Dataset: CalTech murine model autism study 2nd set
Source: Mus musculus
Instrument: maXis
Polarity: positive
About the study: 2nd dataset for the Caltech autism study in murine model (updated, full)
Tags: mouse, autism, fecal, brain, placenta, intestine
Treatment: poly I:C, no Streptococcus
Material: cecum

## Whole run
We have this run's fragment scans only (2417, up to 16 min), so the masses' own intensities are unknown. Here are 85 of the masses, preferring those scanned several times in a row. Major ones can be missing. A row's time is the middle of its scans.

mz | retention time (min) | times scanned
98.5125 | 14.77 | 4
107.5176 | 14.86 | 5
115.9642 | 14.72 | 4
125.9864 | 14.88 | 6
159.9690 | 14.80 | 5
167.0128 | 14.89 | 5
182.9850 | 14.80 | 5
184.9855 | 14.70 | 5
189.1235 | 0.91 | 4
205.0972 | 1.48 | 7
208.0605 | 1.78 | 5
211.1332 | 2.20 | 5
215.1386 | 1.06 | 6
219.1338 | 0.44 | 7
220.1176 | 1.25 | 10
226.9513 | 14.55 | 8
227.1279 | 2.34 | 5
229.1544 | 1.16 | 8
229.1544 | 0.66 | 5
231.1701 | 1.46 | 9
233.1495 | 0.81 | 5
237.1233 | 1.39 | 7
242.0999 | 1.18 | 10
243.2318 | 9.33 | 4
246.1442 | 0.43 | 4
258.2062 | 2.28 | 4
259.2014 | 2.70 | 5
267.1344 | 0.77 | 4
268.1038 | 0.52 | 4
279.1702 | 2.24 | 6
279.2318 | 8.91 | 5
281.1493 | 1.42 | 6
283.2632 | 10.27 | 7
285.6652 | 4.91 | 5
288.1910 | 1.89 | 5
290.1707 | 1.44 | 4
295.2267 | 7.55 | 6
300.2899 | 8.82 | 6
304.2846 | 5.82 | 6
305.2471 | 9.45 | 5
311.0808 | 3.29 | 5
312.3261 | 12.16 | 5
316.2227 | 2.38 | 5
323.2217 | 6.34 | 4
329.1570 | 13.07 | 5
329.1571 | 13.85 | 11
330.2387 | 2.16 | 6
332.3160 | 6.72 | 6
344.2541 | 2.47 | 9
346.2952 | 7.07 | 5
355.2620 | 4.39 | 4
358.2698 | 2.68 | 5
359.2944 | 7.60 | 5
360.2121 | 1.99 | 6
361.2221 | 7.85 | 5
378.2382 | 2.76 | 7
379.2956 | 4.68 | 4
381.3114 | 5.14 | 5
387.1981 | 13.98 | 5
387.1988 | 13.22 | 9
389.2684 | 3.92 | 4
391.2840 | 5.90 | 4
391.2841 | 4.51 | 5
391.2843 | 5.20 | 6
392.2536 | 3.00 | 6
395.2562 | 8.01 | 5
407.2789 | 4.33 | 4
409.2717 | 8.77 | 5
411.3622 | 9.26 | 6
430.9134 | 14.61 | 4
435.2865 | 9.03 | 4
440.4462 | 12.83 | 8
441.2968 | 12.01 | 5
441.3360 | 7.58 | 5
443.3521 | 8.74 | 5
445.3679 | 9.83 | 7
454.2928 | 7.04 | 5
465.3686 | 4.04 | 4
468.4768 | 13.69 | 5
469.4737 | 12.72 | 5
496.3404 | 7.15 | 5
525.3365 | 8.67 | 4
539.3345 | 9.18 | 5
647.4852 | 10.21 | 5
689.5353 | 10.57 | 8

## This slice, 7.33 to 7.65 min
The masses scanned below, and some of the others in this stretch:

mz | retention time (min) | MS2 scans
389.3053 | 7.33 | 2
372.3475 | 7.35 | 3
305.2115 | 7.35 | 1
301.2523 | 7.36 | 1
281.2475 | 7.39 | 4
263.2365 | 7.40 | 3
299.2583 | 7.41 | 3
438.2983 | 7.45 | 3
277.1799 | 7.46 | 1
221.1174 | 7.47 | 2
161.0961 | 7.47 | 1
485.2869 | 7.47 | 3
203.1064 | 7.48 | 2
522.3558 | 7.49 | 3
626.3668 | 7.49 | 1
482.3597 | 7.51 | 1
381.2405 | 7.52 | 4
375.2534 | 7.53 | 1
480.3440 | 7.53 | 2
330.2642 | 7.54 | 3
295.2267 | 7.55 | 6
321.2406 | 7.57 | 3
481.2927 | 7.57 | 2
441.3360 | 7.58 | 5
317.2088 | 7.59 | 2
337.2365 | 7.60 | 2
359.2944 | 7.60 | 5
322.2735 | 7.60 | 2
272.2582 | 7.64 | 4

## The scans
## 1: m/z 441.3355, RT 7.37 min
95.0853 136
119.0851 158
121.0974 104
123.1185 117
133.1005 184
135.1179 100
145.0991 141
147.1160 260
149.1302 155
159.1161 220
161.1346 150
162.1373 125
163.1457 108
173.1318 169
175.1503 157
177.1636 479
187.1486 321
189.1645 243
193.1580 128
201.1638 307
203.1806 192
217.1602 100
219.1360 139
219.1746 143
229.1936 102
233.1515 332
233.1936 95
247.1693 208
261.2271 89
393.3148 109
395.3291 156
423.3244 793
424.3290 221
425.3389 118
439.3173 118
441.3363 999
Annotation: The ion is C29H45O3+. Estimated probability 1.00.
Peak formulas, by exact mass:
441.3363: C29H45O3+ (precursor)
423.3244: C29H43O2+ (loss of H2O)
393.3148: C28H41O+ (loss of CH4O2)
247.1693: C16H23O2+ (loss of C13H22O)
219.1746: C15H23O+
201.1638: C15H21+
193.1580: C13H21O+
189.1645: C14H21+
187.1486: C14H19+
177.1636: C13H21+
173.1318: C13H17+
159.1161: C12H15+
147.1160: C11H15+
133.1005: C10H13+
119.0851: C9H11+
95.0853: C7H11+

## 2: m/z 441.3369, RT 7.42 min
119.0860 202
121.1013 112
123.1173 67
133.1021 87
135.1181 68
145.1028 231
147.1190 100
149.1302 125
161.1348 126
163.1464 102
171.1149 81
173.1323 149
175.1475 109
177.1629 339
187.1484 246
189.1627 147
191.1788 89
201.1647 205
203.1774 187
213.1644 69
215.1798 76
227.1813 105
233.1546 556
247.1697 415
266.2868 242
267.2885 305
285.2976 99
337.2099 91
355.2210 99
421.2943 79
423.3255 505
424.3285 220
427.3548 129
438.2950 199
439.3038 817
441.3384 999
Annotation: The ion is C29H45O3+. A better scan would help confirm this.

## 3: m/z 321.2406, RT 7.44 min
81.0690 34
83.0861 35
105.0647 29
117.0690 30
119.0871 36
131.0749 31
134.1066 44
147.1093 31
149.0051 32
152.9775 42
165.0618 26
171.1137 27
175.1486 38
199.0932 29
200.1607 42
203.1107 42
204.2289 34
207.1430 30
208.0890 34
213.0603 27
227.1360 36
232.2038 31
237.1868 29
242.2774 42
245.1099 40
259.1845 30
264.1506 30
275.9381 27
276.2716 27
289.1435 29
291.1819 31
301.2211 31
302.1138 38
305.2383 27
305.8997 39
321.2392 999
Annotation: The ion is C18H34NaO3+. Another ion of the same compound would help confirm this.

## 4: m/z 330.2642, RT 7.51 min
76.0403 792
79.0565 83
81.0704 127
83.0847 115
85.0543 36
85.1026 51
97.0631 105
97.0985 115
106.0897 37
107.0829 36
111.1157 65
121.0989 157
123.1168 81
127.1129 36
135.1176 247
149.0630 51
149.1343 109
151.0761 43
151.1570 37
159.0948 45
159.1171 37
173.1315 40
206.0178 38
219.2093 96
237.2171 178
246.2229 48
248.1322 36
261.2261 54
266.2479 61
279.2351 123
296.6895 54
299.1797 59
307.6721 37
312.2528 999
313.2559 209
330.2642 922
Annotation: Tentatively 3-hydroxyhexadecanoyl glycine, CCCCCCCCCCCCCC(O)CC(=O)NCC(=O)O or a related isomer (C18H35NO4, [M+H]+). A better scan would help confirm this. Estimated probability 0.54.
Peak formulas, by exact mass:
330.2642: C18H36NO4+ (precursor)
312.2528: C18H34NO3+ (loss of H2O)
266.2479: C17H32NO+ (loss of CH2O2 + H2O)
151.0761: C9H11O2+
135.1176: C10H15+
123.1168: C9H15+
83.0847: C6H11+
81.0704: C6H9+
76.0403: C2H6NO2+
Possible structures for C18H35NO4 [M+H]+ (probability):
18% 3-hydroxyhexadecanoyl glycine, CCCCCCCCCCCCCC(O)CC(=O)NCC(=O)O
82% other

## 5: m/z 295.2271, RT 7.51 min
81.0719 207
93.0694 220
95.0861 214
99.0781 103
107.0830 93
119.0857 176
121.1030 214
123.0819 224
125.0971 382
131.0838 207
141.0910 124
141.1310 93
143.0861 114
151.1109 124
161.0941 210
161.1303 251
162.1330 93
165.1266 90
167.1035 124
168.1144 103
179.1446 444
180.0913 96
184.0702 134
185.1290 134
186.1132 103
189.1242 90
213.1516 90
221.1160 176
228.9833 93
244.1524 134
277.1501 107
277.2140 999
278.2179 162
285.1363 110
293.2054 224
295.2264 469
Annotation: The ion is C18H31O3+.

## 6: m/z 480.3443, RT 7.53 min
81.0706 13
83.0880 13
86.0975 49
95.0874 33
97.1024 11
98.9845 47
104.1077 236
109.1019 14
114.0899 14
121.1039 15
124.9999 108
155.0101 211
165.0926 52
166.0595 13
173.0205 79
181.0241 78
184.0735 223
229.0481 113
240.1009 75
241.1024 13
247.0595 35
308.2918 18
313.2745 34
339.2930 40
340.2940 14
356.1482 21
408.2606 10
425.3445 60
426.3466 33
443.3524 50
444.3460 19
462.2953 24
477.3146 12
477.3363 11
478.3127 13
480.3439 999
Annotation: Likely the lipid LPC O-16:1 (C24H50NO6P, [M+H]+). Estimated probability 0.82.
Peak formulas, by exact mass:
480.3439: C24H51NO6P+ (precursor)
313.2745: C19H37O3+ (loss of C5H14NO3P)
184.0735: C5H15NO4P+
173.0205: C3H10O6P+
155.0101: C3H8O5P+
124.9999: C2H6O4P+
109.1019: C8H13+
104.1077: C5H14NO+
98.9845: H4O4P+
81.0706: C6H9+

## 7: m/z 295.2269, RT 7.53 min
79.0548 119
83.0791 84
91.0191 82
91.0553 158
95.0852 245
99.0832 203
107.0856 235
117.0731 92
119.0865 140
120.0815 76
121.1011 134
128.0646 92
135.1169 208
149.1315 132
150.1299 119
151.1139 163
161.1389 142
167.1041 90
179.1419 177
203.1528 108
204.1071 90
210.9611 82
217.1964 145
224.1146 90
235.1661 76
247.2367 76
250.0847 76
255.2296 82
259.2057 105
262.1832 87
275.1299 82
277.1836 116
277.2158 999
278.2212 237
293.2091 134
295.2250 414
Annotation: The ion is C18H31O3+. Estimated probability 1.00.
Peak formulas, by exact mass:
295.2250: C18H31O3+ (precursor)
277.2158: C18H29O2+ (loss of H2O)
259.2057: C18H27O+ (loss of 2 H2O)
149.1315: C11H17+ (loss of C7H14O3)
135.1169: C10H15+ (loss of C8H16O3)
121.1011: C9H13+ (loss of C9H18O3)
107.0856: C8H11+ (loss of C10H20O3)
95.0852: C7H11+
79.0548: C6H7+

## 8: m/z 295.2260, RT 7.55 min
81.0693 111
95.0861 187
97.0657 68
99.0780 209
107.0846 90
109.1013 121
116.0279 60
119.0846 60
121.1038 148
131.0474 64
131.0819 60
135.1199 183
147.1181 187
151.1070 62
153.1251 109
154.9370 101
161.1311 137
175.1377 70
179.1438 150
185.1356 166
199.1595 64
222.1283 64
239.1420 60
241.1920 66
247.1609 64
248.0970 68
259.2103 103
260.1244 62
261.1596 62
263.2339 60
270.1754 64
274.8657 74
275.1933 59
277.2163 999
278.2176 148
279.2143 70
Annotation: The ion is C18H31O3+. Estimated probability 0.98.
Peak formulas, by exact mass:
277.2163: C18H29O2+ (loss of H2O)
179.1438: C12H19O+ (loss of C6H12O2)
119.0846: C9H11+ (loss of C9H20O3)
109.1013: C8H13+ (loss of C10H18O3)
107.0846: C8H11+ (loss of C10H20O3)
97.0657: C6H9O+ (loss of C12H22O2)
95.0861: C7H11+
81.0693: C6H9+

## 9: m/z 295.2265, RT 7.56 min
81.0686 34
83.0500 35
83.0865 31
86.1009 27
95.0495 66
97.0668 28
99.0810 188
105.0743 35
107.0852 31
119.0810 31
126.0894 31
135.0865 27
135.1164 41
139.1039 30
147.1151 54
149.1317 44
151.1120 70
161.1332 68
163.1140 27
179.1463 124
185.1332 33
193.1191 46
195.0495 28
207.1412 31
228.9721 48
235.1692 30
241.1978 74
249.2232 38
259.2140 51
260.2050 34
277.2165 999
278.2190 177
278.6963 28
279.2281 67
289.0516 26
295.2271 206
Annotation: The ion is C18H31O3+. Estimated probability 1.00.
Peak formulas, by exact mass:
295.2271: C18H31O3+ (precursor)
277.2165: C18H29O2+ (loss of H2O)
161.1332: C12H17+ (loss of C6H14O3)
151.1120: C10H15O+ (loss of C8H16O2)
149.1317: C11H17+ (loss of C7H14O3)
135.1164: C10H15+ (loss of C8H16O3)
99.0810: C6H11O+ (loss of C12H20O2)
95.0495: C6H7O+

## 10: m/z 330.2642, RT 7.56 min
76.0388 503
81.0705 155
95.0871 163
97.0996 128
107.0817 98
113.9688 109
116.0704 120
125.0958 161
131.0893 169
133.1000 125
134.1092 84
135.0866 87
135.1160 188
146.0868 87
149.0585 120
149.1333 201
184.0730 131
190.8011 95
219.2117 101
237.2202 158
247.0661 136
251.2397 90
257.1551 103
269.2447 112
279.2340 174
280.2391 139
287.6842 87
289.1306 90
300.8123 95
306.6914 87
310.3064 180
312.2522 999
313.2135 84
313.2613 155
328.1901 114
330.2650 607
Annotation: Tentatively 3-hydroxyhexadecanoyl glycine, CCCCCCCCCCCCCC(O)CC(=O)NCC(=O)O or a related isomer (C18H35NO4, [M+H]+). Estimated probability 0.52.
Peak formulas, by exact mass:
330.2650: C18H36NO4+ (precursor)
312.2522: C18H34NO3+ (loss of H2O)
219.2117: C16H27+
149.1333: C11H17+
135.1160: C10H15+
125.0958: C8H13O+
116.0704: C5H10NO2+
81.0705: C6H9+
76.0388: C2H6NO2+
Possible structures for C18H35NO4 [M+H]+ (probability):
20% 3-hydroxyhexadecanoyl glycine, CCCCCCCCCCCCCC(O)CC(=O)NCC(=O)O
80% other

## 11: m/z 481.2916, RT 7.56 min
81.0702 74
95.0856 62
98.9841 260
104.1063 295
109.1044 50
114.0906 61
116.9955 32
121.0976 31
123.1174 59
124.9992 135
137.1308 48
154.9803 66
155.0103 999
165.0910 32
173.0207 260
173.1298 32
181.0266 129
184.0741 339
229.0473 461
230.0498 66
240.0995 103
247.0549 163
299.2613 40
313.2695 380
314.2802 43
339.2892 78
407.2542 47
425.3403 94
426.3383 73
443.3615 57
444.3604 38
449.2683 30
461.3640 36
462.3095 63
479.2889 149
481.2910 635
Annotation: Small ions: 95.0856 C7H11+, 81.0702 C6H9+. No confident formula. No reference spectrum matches.

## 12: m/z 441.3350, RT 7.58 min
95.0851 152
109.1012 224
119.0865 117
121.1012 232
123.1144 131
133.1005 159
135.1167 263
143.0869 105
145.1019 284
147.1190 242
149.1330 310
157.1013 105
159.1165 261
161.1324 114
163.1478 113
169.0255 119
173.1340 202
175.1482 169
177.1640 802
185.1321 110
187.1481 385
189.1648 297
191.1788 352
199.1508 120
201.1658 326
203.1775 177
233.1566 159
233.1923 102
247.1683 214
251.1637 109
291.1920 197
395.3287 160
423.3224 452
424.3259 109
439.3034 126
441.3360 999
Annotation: The ion is C29H45O3+. Estimated probability 1.00.
Peak formulas, by exact mass:
441.3360: C29H45O3+ (precursor)
251.1637: C15H23O3+ (loss of C14H22)
247.1683: C16H23O2+ (loss of C13H22O)
191.1788: C14H23+
187.1481: C14H19+
185.1321: C14H17+
177.1640: C13H21+
175.1482: C13H19+
163.1478: C12H19+
161.1324: C12H17+
159.1165: C12H15+
157.1013: C12H13+
149.1330: C11H17+
145.1019: C11H13+
135.1167: C10H15+
133.1005: C10H13+
121.1012: C9H13+
109.1012: C8H13+
95.0851: C7H11+

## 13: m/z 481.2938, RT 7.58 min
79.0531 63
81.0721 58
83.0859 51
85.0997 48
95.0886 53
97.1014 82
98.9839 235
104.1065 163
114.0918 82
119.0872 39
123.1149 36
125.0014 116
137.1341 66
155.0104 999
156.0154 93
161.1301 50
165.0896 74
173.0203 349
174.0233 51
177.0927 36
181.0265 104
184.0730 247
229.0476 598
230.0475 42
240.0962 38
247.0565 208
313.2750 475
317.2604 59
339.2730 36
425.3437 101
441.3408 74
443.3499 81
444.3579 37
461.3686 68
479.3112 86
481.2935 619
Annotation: Small ions: 114.0918 C6H12NO+, 104.1065 C5H14NO+, 97.1014 C7H13+, 83.0859 C6H11+. Commonly read as 104.1065 (choline), though other structures fit. No confident formula. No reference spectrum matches.

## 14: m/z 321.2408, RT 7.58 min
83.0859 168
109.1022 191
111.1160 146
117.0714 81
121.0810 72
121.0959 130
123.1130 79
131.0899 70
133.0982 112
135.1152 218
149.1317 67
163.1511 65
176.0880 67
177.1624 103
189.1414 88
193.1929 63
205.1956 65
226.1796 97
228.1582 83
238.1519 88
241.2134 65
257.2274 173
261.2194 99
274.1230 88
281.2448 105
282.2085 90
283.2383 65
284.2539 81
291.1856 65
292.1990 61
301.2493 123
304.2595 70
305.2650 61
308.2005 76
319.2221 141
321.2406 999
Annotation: Neutral losses: C2H4O2 to 261.2194. Small ions: 83.0859 C6H11+. No confident formula. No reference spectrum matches.

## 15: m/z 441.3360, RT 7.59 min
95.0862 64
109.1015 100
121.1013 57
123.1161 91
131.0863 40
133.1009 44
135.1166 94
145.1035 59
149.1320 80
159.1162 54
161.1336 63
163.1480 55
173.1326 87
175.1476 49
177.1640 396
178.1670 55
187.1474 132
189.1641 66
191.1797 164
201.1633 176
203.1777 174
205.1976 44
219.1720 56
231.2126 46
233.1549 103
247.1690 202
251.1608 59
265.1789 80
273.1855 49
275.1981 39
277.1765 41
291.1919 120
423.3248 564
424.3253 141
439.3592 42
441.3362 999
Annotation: The ion is C29H45O3+. Estimated probability 1.00.
Peak formulas, by exact mass:
441.3362: C29H45O3+ (precursor)
423.3248: C29H43O2+ (loss of H2O)
273.1855: C18H25O2+ (loss of C11H20O)
265.1789: C16H25O3+ (loss of C13H20)
247.1690: C16H23O2+ (loss of C13H22O)
201.1633: C15H21+
191.1797: C14H23+
189.1641: C14H21+
187.1474: C14H19+
177.1640: C13H21+
175.1476: C13H19+
173.1326: C13H17+
163.1480: C12H19+
159.1162: C12H15+
149.1320: C11H17+
135.1166: C10H15+
133.1009: C10H13+
131.0863: C10H11+
123.1161: C9H15+
121.1013: C9H13+
109.1015: C8H13+
95.0862: C7H11+

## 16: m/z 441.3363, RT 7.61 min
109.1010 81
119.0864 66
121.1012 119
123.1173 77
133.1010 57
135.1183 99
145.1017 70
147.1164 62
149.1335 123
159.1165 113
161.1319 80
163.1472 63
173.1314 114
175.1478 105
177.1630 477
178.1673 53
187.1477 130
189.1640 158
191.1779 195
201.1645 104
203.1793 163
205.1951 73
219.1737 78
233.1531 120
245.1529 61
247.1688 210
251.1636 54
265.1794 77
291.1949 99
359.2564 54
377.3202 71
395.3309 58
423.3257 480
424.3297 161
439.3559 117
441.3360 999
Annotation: The ion is C29H45O3+. Estimated probability 1.00.
Peak formulas, by exact mass:
441.3360: C29H45O3+ (precursor)
423.3257: C29H43O2+ (loss of H2O)
395.3309: C28H43O+ (loss of CH2O2)
377.3202: C28H41+ (loss of CH2O2 + H2O)
291.1949: C18H27O3+ (loss of C11H18)
265.1794: C16H25O3+ (loss of C13H20)
251.1636: C15H23O3+ (loss of C14H22)
247.1688: C16H23O2+ (loss of C13H22O)
245.1529: C16H21O2+ (loss of C13H24O)
233.1531: C15H21O2+
219.1737: C15H23O+
205.1951: C15H25+
203.1793: C15H23+
201.1645: C15H21+
189.1640: C14H21+
187.1477: C14H19+
177.1630: C13H21+
175.1478: C13H19+
163.1472: C12H19+
161.1319: C12H17+
159.1165: C12H15+
147.1164: C11H15+
145.1017: C11H13+
133.1010: C10H13+
123.1173: C9H15+
121.1012: C9H13+
119.0864: C9H11+
109.1010: C8H13+

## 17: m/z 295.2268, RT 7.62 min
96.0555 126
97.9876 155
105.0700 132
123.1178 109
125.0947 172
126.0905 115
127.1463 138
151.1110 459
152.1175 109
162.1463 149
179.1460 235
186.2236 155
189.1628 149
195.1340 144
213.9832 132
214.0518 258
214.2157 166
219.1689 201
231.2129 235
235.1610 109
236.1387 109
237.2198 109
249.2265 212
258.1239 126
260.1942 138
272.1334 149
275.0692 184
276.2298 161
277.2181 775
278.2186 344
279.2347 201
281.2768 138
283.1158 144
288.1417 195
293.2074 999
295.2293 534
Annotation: Small ions: 105.0700 C8H9+. No confident formula. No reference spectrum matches.

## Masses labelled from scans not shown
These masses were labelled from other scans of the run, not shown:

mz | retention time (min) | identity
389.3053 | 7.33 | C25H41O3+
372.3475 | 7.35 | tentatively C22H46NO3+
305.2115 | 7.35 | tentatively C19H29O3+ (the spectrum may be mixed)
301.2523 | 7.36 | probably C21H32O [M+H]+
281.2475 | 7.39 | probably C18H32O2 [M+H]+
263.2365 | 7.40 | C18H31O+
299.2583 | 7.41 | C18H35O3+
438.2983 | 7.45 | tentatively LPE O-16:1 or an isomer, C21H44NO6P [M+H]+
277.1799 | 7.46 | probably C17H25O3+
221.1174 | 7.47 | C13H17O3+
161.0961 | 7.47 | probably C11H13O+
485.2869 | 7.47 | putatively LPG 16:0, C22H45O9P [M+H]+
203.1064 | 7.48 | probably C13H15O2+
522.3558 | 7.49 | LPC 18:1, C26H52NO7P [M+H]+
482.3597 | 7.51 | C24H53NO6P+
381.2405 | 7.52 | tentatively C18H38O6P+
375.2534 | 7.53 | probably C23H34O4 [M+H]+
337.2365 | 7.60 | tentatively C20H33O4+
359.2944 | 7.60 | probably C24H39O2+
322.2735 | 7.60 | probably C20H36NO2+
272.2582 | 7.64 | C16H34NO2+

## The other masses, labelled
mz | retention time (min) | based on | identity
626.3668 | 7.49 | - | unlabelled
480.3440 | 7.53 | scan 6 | likely LPC O-16:1, C24H50NO6P [M+H]+
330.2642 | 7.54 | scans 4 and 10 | tentatively 3-hydroxyhexadecanoyl glycine or an isomer, C18H35NO4 [M+H]+
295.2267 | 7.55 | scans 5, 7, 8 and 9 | probably C18H31O3+
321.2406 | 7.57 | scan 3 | probably C18H34NaO3+
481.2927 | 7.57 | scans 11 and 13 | unlabelled
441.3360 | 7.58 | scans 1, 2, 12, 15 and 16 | C29H45O3+
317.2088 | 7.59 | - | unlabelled